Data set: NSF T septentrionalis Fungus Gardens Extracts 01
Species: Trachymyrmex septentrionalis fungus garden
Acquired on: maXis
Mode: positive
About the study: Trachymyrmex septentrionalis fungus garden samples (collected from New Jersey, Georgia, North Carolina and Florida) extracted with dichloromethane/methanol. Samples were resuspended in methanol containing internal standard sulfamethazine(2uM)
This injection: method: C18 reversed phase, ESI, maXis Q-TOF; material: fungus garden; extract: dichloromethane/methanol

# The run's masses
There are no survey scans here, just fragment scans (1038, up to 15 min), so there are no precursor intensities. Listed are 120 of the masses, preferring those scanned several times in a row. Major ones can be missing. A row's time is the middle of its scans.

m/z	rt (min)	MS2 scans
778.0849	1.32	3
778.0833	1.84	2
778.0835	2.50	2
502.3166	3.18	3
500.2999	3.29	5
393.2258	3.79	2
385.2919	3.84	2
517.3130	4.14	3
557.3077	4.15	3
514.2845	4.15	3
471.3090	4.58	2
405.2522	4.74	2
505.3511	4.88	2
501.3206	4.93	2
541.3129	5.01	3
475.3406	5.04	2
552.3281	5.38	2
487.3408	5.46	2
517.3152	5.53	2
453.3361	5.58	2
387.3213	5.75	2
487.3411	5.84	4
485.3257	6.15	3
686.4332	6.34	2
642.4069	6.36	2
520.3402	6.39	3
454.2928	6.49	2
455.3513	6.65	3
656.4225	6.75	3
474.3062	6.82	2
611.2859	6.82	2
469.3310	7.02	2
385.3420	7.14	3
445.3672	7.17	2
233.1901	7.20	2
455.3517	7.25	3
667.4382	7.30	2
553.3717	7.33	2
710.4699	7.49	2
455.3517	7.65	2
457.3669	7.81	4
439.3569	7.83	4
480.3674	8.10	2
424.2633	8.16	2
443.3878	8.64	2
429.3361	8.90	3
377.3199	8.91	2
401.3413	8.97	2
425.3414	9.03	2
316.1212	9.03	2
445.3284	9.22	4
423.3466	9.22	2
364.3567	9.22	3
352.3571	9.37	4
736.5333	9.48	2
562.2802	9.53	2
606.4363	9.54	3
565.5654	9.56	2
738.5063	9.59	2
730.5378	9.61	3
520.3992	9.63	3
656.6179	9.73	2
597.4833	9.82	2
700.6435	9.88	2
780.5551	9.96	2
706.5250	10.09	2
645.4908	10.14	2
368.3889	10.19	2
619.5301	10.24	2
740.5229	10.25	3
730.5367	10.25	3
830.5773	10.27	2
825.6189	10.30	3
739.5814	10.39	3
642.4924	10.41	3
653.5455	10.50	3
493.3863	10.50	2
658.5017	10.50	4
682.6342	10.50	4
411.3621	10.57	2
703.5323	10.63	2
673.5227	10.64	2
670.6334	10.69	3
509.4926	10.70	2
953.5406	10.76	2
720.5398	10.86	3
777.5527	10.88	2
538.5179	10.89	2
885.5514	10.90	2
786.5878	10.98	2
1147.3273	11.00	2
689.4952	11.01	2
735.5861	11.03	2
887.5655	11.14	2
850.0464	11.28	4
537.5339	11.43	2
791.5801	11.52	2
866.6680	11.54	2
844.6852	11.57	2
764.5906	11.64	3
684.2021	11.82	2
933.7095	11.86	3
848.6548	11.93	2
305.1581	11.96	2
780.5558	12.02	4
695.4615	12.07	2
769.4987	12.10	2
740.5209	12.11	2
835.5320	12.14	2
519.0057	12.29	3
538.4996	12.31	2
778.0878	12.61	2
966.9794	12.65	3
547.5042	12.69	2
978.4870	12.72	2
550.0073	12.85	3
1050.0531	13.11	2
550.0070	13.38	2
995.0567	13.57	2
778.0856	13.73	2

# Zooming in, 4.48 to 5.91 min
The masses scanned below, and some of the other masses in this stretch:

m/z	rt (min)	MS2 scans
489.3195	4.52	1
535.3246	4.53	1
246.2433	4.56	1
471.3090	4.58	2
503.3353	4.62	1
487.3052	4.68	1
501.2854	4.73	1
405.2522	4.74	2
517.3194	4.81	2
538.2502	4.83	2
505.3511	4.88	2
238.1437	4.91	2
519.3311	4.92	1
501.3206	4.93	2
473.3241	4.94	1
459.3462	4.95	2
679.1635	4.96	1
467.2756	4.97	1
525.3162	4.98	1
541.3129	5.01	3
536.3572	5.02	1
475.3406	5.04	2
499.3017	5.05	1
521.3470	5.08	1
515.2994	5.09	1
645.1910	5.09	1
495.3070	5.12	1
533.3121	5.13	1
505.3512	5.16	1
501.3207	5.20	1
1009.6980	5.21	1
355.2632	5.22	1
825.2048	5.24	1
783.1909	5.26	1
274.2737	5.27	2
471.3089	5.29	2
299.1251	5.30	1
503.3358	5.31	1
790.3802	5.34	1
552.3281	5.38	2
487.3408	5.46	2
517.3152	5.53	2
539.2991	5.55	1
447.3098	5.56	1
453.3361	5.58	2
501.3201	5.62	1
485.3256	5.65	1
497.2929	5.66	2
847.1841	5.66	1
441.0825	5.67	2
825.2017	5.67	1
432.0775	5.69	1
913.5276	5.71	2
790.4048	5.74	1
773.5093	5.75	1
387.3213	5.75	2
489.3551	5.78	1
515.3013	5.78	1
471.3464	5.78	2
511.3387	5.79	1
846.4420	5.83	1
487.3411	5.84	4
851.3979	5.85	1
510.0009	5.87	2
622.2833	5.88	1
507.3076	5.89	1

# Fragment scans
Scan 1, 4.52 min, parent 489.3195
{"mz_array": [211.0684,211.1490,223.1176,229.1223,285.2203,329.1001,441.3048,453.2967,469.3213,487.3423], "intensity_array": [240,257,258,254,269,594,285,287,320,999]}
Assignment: Best ion formula, uncertain: C29H45O6+. This scan alone may not settle the call. Some main peaks are unassigned, so the spectrum may be mixed.

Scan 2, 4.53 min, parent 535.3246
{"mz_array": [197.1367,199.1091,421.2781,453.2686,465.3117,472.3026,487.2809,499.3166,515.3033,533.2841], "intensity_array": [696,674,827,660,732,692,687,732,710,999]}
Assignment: Best ion formula, uncertain: C30H47O8+. This scan alone may not settle the call. Some main peaks are unassigned, so the spectrum may be mixed.

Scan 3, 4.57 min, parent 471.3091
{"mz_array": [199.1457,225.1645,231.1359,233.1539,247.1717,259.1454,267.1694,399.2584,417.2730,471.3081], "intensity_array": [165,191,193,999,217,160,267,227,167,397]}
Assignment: Best ion formula, uncertain: C29H43O5+. This scan alone may not settle the call.

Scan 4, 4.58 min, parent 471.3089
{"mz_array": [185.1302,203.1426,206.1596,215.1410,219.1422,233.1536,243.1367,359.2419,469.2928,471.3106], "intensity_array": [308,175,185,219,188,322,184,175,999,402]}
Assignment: Best ion formula, uncertain: C29H43O5+. This scan alone may not settle the call.

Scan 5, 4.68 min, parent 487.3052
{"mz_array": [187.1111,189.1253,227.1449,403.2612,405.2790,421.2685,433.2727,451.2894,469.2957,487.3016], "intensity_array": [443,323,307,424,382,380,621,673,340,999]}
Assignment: Precursor loses H2O to 469.2957, 3 H2O to 433.2727. No formula scored well. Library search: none.

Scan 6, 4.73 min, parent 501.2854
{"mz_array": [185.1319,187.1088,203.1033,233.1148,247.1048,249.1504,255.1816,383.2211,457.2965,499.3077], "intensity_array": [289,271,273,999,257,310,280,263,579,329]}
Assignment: Best ion formula, uncertain: C29H41O7+. This scan alone may not settle the call. Some main peaks are unassigned, so the spectrum may be mixed.

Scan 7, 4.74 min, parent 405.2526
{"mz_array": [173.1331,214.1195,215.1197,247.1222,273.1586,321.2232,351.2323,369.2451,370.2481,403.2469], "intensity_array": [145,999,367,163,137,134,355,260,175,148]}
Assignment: No formula scored well. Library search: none.

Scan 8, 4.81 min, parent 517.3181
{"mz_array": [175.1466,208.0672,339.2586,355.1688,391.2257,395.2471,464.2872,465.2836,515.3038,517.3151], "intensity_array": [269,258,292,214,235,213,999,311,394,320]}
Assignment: Best ion formula, uncertain: C30H45O7+. This scan alone may not settle the call. Some main peaks are unassigned, so the spectrum may be mixed.

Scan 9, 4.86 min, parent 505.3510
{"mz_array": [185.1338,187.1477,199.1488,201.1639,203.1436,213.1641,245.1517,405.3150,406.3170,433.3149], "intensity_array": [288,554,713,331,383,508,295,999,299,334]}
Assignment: Ion C30H49O6+, likely [M+H]+ of C30H48O6; structure open. Confidence 0.90.
Peaks:
- 187.1477 C14H19+
- 199.1488 C15H19+
- 201.1639 C15H21+
- 203.1436 C14H19O+
- 213.1641 C16H21+
- 405.3150 C29H41O+

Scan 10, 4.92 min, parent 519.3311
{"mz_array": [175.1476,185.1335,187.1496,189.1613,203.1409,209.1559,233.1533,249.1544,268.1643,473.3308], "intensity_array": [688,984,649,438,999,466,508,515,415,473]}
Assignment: Best ion formula, uncertain: C30H47O7+. This scan alone may not settle the call.

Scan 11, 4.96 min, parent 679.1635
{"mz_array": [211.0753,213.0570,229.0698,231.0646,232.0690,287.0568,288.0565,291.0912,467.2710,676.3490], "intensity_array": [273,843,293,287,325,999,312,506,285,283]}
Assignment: Best ion formula, uncertain: C34H31O15+. This scan alone may not settle the call.

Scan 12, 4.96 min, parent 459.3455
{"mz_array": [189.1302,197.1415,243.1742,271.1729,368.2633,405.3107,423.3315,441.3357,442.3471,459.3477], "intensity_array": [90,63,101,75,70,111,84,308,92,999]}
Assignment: Best ion formula, uncertain: C29H47O4+.

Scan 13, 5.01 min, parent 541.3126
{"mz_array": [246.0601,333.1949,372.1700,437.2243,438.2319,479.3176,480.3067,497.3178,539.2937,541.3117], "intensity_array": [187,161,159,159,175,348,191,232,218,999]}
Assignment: Best ion formula, uncertain: C30H46NaO7+. This scan alone may not settle the call.

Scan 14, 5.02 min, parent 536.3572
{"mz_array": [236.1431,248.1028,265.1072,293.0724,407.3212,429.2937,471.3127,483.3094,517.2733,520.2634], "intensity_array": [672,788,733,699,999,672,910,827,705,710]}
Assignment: Best ion formula, uncertain: C30H50NO7+. This scan alone may not settle the call.

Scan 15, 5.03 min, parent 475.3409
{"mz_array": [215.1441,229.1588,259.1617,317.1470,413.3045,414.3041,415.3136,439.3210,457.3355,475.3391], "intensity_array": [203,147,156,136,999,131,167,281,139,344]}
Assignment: Ion formula C29H47O5+; adduct and structure open. Confidence 0.92.
Peaks:
- 229.1588 C16H21O+
- 413.3045 C27H41O3+ loss of C2H6O2
- 439.3210 C29H43O3+ loss of 2 H2O

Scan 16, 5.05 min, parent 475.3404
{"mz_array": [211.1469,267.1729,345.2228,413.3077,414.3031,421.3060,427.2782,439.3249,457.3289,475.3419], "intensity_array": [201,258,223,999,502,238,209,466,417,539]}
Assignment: Best ion formula, uncertain: C29H47O5+.

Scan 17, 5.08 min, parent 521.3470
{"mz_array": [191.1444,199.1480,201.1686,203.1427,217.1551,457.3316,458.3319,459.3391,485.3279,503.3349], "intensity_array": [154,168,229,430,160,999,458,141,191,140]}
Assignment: Ion formula C30H49O7+; adduct and structure open. Confidence 0.97.
Peaks:
- 199.1480 C15H19+
- 203.1427 C14H19O+
- 457.3316 C29H45O4+ loss of CH2O2 + H2O
- 485.3279 C30H45O5+ loss of 2 H2O
- 503.3349 C30H47O6+ loss of H2O

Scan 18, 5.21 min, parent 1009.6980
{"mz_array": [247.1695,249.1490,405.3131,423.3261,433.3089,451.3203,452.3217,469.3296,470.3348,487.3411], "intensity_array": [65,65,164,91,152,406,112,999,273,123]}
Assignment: Best ion formula, uncertain: C60H97O12+. This ion alone may not settle the call. Confidence 0.73.
Peaks:
- 247.1695 C16H23O2+
- 249.1490 C15H21O3+
- 405.3131 C29H41O+
- 423.3261 C29H43O2+
- 433.3089 C30H41O2+
- 451.3203 C30H43O3+
- 469.3296 C30H45O4+
- 487.3411 C30H47O5+

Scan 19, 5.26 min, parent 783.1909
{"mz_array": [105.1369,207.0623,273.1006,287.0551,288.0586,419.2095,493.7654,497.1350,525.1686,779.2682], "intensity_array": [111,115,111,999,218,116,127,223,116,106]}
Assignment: Best ion formula, uncertain: C41H35O16+. This ion alone may not settle the call.

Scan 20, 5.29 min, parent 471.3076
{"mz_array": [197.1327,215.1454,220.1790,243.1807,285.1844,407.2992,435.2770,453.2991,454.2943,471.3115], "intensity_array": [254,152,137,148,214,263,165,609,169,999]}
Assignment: Best ion formula, uncertain: C29H43O5+. This scan alone may not settle the call. Some main peaks are unassigned, so the spectrum may be mixed.

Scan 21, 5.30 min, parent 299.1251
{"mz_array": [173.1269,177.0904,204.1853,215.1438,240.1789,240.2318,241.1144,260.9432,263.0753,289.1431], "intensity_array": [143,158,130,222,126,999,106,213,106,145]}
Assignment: Best ion formula, uncertain: C16H20NaO4+. This ion alone may not settle the call. Some main peaks are unassigned, so the spectrum may be mixed.

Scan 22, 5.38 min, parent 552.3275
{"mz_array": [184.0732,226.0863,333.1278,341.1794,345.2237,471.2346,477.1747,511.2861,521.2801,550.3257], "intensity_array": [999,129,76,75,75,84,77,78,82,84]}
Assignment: Best ion formula, uncertain: C26H51NO9P+. This scan alone may not settle the call. Confidence 0.77.
Peaks:
- 184.0732 C5H15NO4P+
- 226.0863 C14H12NO2+

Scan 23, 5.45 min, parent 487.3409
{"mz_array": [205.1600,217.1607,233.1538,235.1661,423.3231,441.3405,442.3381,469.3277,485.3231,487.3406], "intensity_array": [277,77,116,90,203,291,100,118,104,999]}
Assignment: Ion formula C30H47O5+; adduct and structure open.

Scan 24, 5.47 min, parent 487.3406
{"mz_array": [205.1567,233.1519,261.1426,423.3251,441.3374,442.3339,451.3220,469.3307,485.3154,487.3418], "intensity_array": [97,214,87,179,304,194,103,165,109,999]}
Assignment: Ion C30H47O5+, likely [M+H]+ of C30H46O5; structure open.

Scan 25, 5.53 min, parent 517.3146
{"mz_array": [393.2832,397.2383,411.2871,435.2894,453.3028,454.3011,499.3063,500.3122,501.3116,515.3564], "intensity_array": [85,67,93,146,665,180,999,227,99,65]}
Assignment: Ion C30H45O7+, likely [M+H]+ of C30H44O7; structure open. Confidence 0.73.
Peaks:
- 397.2383 C25H33O4+ loss of C5H12O3
- 411.2871 C27H39O3+ loss of C3H6O4
- 435.2894 C29H39O3+
- 499.3063 C30H43O6+ loss of H2O

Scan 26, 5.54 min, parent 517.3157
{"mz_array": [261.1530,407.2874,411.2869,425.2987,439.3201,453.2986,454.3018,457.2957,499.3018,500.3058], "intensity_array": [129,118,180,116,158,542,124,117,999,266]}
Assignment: Ion formula C30H45O7+; adduct and structure open.

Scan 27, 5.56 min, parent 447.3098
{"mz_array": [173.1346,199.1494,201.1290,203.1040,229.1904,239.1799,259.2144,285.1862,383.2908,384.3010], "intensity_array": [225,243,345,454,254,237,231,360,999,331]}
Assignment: Best ion formula, uncertain: C27H43O5+. Some main peaks are unassigned, so the spectrum may be mixed.

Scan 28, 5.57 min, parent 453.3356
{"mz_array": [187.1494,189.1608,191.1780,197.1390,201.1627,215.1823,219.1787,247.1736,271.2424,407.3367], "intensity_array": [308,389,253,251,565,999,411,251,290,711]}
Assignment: Ion formula C30H45O3+; adduct and structure open. Some main peaks are unassigned, so the spectrum may be mixed.

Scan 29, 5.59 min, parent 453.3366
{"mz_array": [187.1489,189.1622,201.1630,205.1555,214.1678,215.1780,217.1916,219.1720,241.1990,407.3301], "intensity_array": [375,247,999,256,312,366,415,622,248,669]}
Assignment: Ion formula C30H45O3+; adduct and structure open. This scan alone may not settle the call.

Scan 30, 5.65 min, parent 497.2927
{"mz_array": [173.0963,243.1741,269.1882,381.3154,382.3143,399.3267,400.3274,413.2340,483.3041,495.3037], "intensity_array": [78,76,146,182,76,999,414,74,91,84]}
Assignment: Ion C27H45O6S+, likely [M+H]+ of C27H44O6S; structure open. Confidence 0.81. Class: Steroids and steroid derivatives.
Possible structures for C27H44O6S [M+H]+ (probability):
- asterasterol B, CC(CCCC(C)C1CCC2C3=CC(=O)C4CC(O)CCC4(C)C3CCC21C)COS(=O)(=O)O 10%
- CC(C)CCCC(C)C1CCC2C3C(=O)C=C4CC(O)(OS(=O)(=O)O)CCC4(C)C3CCC12C 4%
- none of these 86%
Peaks:
- 173.0963 C12H13O+
- 243.1741 C17H23O+
- 399.3267 C27H43O2+ loss of H2O4S
- 413.2340 C22H37O5S+ loss of C5H8O

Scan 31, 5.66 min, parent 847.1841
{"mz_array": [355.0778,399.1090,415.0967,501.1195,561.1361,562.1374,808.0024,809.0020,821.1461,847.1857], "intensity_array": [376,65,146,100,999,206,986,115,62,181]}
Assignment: Tentatively CC(=O)OC1C(COC(=O)C=Cc2ccc(O)cc2)OC(Oc2c(-c3ccc(O)cc3)oc3cc(O)cc(O)c3c2=O)C(OC(=O)C=Cc2ccc(O)cc2)C1OC(C)=O or a related isomer (C43H36O17, [M+Na]+). Confidence 0.52. Class: Flavonoids.
Possible structures for C43H36O17 [M+Na]+ (probability):
- CC(=O)OC1C(COC(=O)C=Cc2ccc(O)cc2)OC(Oc2c(-c3ccc(O)cc3)oc3cc(O)cc(O)c3c2=O)C(OC(=O)C=Cc2ccc(O)cc2)C1OC(C)=O 37%
- CC(=O)OC1C(Oc2c(-c3ccc(O)cc3)oc3cc(O)cc(O)c3c2=O)OC(COC(=O)C=Cc2ccc(O)cc2)C(OC(=O)C=Cc2ccc(O)cc2)C1OC(C)=O 14%
- CC(=O)OCC1OC(Oc2c(-c3ccc(O)cc3)oc3cc(O)cc(O)c3c2=O)C(OC(=O)C=Cc2ccc(O)cc2)C(OC(C)=O)C1OC(=O)C=Cc1ccc(O)cc1 13%
- none of these 36%
Peaks:
- 355.0778 C17H16NaO7+
- 415.0967 C28H15O4+
- 847.1857 C43H36NaO17+ (precursor)

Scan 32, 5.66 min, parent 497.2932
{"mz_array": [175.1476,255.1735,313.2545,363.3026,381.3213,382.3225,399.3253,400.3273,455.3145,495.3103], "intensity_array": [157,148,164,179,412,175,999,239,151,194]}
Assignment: Best ion formula, uncertain: C27H45O6S+.

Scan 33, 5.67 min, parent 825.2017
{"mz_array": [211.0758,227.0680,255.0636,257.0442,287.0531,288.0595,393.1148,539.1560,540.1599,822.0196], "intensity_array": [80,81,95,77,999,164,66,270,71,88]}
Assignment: Comes out with scan 31, and together they fit one molecule, C43H36O17, as [M+Na]+ there and [M+H]+ here. The ion is then C43H37O17+.

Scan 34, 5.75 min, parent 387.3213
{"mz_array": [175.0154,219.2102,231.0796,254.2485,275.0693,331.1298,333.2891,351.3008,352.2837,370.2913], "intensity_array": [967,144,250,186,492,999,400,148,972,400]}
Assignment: Ion formula C21H43N2O4+; adduct and structure open.

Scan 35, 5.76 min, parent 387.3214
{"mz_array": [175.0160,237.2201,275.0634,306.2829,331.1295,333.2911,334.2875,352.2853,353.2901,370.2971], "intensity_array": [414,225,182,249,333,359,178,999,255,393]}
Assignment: Tentatively 3-hydroxyhexadecanoyl ornithine, CCCCCCCCCCCCCC(O)CC(=O)NC(CCCN)C(=O)O or a related isomer (C21H42N2O4, [M+H]+).

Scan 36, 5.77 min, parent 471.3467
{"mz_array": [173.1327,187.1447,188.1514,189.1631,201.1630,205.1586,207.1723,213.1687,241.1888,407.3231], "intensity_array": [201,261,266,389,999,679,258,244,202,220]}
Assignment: Ion formula C30H47O4+; adduct and structure open.

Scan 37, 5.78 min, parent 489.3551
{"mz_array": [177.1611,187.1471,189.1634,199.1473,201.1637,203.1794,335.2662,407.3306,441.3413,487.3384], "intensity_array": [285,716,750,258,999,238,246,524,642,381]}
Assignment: Ion formula C30H49O5+; adduct and structure open. This scan alone may not settle the call. Some main peaks are unassigned, so the spectrum may be mixed.

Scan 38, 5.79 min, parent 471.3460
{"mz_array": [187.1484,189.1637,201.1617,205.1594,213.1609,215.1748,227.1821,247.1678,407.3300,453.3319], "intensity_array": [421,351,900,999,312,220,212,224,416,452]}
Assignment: Ion formula C30H47O4+; adduct and structure open. Some main peaks are unassigned, so the spectrum may be mixed.

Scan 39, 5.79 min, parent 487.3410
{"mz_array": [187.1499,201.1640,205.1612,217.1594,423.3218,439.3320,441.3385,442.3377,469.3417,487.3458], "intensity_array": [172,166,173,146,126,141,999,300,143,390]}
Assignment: Ion formula C30H47O5+; adduct and structure open.

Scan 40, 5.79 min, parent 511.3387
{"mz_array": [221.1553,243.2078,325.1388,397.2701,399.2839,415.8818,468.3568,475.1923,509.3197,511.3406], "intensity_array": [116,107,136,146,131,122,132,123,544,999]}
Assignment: Best ion formula, uncertain: C30H48NaO5+. This scan alone may not settle the call.

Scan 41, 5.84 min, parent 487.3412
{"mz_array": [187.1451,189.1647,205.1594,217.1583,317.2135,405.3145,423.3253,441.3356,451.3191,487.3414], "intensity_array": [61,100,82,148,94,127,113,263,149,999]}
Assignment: Ion C30H47O5+, likely [M+H]+ of C30H46O5; structure open. Confidence 0.97. Class: Prenol lipids.
Peaks:
- 205.1594 C14H21O+
- 217.1583 C15H21O+
- 405.3145 C29H41O+
- 423.3253 C29H43O2+ loss of CH2O2 + H2O
- 441.3356 C29H45O3+ loss of CH2O2
- 451.3191 C30H43O3+ loss of 2 H2O
- 487.3414 C30H47O5+ (precursor)

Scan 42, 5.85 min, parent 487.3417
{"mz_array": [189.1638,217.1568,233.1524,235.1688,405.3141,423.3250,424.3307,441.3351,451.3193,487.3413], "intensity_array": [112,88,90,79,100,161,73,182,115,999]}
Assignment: Ion C30H47O5+, likely [M+H]+ of C30H46O5; structure open. Confidence 0.97. Class: Prenol lipids.
Peaks:
- 189.1638 C14H21+
- 233.1524 C15H21O2+
- 235.1688 C15H23O2+
- 405.3141 C29H41O+
- 423.3250 C29H43O2+ loss of CH2O2 + H2O
- 441.3351 C29H45O3+ loss of CH2O2
- 451.3193 C30H43O3+ loss of 2 H2O
- 487.3413 C30H47O5+ (precursor)

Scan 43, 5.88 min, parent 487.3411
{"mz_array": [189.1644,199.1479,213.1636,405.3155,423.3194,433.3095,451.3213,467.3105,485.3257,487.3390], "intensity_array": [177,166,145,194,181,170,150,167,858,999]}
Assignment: Ion formula C30H47O5+; adduct and structure open.

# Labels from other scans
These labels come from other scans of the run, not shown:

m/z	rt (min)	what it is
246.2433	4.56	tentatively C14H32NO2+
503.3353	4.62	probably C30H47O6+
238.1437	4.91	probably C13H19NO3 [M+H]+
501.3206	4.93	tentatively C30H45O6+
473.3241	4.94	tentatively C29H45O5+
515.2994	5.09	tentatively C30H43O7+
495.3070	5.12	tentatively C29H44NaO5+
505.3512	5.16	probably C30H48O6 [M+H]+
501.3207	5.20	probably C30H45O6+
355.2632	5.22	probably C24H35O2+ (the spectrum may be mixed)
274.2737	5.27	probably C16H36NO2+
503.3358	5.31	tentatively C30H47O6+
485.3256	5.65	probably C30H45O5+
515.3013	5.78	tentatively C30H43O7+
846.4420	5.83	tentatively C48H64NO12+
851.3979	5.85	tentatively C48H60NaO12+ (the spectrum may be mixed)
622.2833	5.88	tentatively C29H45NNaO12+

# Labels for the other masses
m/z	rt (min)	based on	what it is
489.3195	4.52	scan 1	tentatively C29H45O6+ (the spectrum may be mixed)
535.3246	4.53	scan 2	tentatively C30H47O8+ (the spectrum may be mixed)
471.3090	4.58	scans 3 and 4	tentatively C29H43O5+
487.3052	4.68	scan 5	unassigned
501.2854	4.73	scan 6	tentatively C29H41O7+ (the spectrum may be mixed)
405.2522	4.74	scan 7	unassigned
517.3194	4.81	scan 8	tentatively C30H45O7+ (the spectrum may be mixed)
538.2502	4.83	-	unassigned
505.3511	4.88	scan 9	probably C30H48O6 [M+H]+
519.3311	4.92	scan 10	tentatively C30H47O7+
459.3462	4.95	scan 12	tentatively C29H47O4+
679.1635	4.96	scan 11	tentatively C34H31O15+
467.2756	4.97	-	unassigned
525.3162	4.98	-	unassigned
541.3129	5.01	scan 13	tentatively C30H46NaO7+
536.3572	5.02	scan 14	tentatively C30H50NO7+
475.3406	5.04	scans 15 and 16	C29H47O5+
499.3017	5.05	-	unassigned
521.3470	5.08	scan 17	C30H49O7+
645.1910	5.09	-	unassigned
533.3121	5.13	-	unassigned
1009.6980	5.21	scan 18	tentatively C60H97O12+
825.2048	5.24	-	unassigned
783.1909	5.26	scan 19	tentatively C41H35O16+
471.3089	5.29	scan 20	tentatively C29H43O5+ (the spectrum may be mixed)
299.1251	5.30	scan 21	tentatively C16H20NaO4+ (the spectrum may be mixed)
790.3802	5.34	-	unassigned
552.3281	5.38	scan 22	tentatively C26H51NO9P+
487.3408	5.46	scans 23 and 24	probably C30H46O5 [M+H]+
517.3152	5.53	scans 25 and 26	probably C30H44O7 [M+H]+
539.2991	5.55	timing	probably [M+Na]+ of the molecule that gives 517.3152 (C30H44O7)
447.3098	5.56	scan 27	tentatively C27H43O5+ (the spectrum may be mixed)
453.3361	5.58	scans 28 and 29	probably C30H45O3+ (the spectrum may be mixed)
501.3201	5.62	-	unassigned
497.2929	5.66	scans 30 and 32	probably C27H44O6S [M+H]+
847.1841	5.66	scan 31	tentatively CC(=O)OC1C(COC(=O)C=Cc2ccc(O)cc2)OC(Oc2c(-c3ccc(O)cc3)oc3cc(O)cc(O)c3c2=O)C(OC(=O)C=Cc2ccc(O)cc2)C1OC(C)=O or an isomer, C43H36O17 [M+Na]+
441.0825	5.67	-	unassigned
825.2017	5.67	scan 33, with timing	probably [M+H]+ of the molecule that gives 847.1841 (C43H36O17)
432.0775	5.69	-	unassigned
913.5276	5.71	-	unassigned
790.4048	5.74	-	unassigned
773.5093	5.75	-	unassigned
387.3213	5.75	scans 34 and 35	tentatively 3-hydroxyhexadecanoyl ornithine or an isomer, C21H42N2O4 [M+H]+
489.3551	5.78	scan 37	probably C30H49O5+ (the spectrum may be mixed)
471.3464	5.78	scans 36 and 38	probably C30H47O4+
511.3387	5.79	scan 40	tentatively C30H48NaO5+
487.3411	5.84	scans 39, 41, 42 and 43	probably C30H46O5 [M+H]+
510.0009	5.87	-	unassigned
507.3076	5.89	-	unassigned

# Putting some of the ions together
- At 5.53 min, 2 masses probably come from one molecule, C30H44O7: 517.3152 [M+H]+ and 539.2991 [M+Na]+.
- At 5.66 min, 2 masses probably come from one molecule, tentatively CC(=O)OC1C(COC(=O)C=Cc2ccc(O)cc2)OC(Oc2c(-c3ccc(O)cc3)oc3cc(O)cc(O)c3c2=O)C(OC(=O)C=Cc2ccc(O)cc2)C1OC(C)=O or an isomer (C43H36O17): 847.1841 [M+Na]+ and 825.2017 [M+H]+.